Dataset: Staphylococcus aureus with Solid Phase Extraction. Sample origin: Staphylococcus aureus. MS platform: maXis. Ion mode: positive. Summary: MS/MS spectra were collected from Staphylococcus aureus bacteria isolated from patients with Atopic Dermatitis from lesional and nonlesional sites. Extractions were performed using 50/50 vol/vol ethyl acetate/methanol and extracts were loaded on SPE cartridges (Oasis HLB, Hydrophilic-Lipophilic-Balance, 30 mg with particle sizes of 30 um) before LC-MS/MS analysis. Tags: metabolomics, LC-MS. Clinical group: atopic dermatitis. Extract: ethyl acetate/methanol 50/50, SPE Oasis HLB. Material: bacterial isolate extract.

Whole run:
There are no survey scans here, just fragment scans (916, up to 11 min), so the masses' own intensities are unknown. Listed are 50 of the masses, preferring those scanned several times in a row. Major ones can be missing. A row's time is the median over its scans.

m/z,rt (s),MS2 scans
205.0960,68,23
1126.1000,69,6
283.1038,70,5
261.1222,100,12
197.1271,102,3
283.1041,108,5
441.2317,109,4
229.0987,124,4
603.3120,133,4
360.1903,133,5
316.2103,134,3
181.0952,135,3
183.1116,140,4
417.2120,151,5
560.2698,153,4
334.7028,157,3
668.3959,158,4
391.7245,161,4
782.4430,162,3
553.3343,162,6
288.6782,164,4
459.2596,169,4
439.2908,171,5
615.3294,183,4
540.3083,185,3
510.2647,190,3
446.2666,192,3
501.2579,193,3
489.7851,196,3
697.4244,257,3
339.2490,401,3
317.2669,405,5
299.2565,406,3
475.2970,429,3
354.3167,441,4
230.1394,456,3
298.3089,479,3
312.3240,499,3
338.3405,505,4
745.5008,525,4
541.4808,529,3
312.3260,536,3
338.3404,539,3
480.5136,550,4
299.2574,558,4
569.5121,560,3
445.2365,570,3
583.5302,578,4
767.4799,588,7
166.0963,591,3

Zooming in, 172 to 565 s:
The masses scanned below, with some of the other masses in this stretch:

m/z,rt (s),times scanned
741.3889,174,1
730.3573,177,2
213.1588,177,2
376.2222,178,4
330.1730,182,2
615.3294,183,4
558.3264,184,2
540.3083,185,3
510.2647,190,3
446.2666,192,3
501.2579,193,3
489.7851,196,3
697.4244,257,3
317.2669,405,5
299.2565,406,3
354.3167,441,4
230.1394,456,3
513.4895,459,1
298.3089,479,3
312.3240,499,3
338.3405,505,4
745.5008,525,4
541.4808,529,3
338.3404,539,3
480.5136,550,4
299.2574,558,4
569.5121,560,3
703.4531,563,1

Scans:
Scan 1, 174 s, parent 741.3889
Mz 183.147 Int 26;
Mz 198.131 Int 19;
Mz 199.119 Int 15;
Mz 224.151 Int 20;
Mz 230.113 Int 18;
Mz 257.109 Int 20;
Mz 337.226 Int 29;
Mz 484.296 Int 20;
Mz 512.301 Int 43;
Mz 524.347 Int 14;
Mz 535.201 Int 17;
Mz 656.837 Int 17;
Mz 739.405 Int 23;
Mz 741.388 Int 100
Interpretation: Formula: undetermined. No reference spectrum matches.

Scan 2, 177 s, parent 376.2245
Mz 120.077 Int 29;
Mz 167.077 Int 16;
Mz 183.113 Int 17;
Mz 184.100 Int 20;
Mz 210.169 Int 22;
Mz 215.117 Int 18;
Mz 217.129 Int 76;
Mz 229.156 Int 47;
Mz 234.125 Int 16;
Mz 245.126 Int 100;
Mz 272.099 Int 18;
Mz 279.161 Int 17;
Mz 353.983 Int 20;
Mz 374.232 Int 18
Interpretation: Formula candidates: C18H35NO5P+ 0.31. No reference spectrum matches.

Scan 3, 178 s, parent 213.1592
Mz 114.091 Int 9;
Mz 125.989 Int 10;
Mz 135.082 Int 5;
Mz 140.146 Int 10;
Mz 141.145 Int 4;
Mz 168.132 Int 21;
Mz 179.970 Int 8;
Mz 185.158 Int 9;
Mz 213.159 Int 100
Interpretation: Tentative composition C11H21N2O2+.

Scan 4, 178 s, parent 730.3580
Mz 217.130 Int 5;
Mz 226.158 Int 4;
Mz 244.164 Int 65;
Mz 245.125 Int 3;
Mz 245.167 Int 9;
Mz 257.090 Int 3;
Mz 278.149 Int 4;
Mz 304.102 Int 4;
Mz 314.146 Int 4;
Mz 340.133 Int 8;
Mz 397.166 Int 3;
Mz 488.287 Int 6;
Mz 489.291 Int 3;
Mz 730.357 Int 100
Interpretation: Ion C35H52N7O8S+, likely [M+H]+ of C35H51N7O8S; structure open.
Possible structures for C35H51N7O8S [M+H]+ (probability):
  23% CSCCC(NC(=O)C1CCC(=O)N1)C(=O)N1CCCC1C(=O)NC(Cc1ccccc1)C(=O)N1CCCC1C(=O)NC(CCCCN)C(=O)O (in silico)
  77% something else
Fragment ions:
  730.357 = C35H52N7O8S+ precursor
  244.164 = C11H22N3O3+
  226.158 = C16H20N+
  217.130 = C8H17N4O3+

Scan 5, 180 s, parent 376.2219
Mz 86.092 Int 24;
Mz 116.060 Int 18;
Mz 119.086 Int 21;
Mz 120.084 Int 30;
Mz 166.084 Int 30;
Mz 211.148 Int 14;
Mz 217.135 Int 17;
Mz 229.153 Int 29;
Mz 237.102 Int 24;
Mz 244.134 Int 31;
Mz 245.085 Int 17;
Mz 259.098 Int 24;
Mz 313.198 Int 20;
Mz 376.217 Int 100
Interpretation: Ion C20H30N3O4+, likely [M+H]+ of C20H29N3O4; structure open. A better scan would help confirm this.
Possible structures for C20H29N3O4 [M+H]+ (probability):
  11% Phe-Pro-Ile, CCC(C)C(NC(=O)C1CCCN1C(=O)C(N)Cc1ccccc1)C(=O)O
  4% Pro-Phe-Ile, CCC(C)C(NC(=O)C(Cc1ccccc1)NC(=O)C1CCCN1)C(=O)O
  85% something else
Fragment ions:
  259.098 = C15H15O4+ loss of C5H15N3
  244.134 = C15H18NO2+ loss of C5H12N2O2
  229.153 = C11H21N2O3+ loss of C9H9NO
  211.148 = C16H19+ loss of C4H11N3O4
  166.084 = C9H12NO2+
  119.086 = C9H11+

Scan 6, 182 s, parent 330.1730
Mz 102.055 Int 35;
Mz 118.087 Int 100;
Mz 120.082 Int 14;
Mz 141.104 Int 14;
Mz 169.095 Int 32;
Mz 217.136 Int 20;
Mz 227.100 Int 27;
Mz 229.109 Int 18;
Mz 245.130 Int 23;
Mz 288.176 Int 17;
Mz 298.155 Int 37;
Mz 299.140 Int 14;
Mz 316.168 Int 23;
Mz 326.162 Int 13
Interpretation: Fragments with one fitting formula: 118.087 C5H12NO2+, 102.055 C4H8NO2+. Formula: undetermined. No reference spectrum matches.

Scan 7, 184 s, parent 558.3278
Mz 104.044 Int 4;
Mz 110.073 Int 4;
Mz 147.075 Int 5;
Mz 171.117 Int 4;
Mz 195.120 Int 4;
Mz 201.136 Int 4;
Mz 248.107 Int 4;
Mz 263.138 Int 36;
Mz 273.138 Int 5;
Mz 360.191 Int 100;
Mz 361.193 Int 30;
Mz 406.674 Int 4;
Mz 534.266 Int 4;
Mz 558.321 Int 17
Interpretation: [M+H]+ of C29H43N5O6; probably CC(C)C(N)C(=O)NC(C(=O)N1CCCC1C(=O)N1CCCC1C(=O)NC(Cc1ccccc1)C(=O)O)C(C)C or a near isomer. A better scan would help confirm this.
Fragment ions:
  558.321 = C29H44N5O6+ precursor
  360.191 = C19H26N3O4+ loss of C10H18N2O2
  273.138 = C19H17N2+
  263.138 = C14H19N2O3+
  248.107 = C17H14NO+
  171.117 = C13H15+
  147.075 = C5H11N2O3+

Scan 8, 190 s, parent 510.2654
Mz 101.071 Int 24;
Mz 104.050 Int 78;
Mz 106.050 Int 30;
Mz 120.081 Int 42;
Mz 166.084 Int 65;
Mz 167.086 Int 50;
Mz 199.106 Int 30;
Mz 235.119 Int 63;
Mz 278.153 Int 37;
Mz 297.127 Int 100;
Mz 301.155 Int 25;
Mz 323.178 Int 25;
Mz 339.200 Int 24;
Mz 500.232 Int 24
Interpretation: Fragments with one fitting formula: 120.081 C8H10N+, 101.071 C4H9N2O+. Commonly read as 120.081 (phenylalanine immonium), though other structures fit. Formula: undetermined. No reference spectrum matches.

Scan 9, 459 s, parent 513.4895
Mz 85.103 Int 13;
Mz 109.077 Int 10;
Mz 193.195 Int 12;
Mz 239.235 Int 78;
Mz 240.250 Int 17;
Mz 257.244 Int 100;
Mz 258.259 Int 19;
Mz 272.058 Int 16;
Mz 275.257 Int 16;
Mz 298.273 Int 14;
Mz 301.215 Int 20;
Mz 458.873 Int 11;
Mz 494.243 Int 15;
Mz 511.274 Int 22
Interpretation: Fragments with one fitting formula: 109.077 C6H9N2+. Formula candidates: C32H65O4+ 0.19. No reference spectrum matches.

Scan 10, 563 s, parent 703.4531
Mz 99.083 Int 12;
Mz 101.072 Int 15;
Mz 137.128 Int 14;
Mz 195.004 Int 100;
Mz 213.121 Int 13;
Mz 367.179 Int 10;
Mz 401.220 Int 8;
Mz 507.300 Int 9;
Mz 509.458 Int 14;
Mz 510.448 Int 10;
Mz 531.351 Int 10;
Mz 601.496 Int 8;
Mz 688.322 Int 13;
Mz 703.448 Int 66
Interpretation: Tentative composition C35H69NaO10P+.
Fragment ions:
  703.448 = C35H69NaO10P+ precursor
  601.496 = C35H69O7+ loss of NaO3P
  509.458 = C32H61O4+ loss of C3H8NaO6P
  507.300 = C23H49NaO8P+ loss of C12H20O2

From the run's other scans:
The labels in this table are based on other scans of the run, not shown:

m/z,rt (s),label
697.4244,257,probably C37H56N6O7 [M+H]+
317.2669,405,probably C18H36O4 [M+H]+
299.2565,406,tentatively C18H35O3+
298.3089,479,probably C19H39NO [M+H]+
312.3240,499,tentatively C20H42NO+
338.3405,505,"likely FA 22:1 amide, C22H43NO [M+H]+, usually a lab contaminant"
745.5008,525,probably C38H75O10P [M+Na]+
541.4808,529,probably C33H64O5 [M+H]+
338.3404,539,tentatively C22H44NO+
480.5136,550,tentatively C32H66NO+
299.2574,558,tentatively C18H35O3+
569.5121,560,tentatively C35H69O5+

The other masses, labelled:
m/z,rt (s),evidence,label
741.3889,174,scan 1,unknown
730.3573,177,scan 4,probably C35H51N7O8S [M+H]+
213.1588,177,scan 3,tentatively C11H21N2O2+
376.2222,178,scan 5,probably C20H29N3O4 [M+H]+
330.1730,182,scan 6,unknown
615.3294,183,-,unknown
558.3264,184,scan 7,"likely CC(C)C(N)C(=O)NC(C(=O)N1CCCC1C(=O)N1CCCC1C(=O)NC(Cc1ccccc1)C(=O)O)C(C)C or an isomer, C29H43N5O6 [M+H]+"
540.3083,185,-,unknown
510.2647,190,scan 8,unknown
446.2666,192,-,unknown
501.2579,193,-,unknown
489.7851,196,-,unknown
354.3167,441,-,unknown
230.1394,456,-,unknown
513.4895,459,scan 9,unknown
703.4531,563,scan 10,tentatively C35H69NaO10P+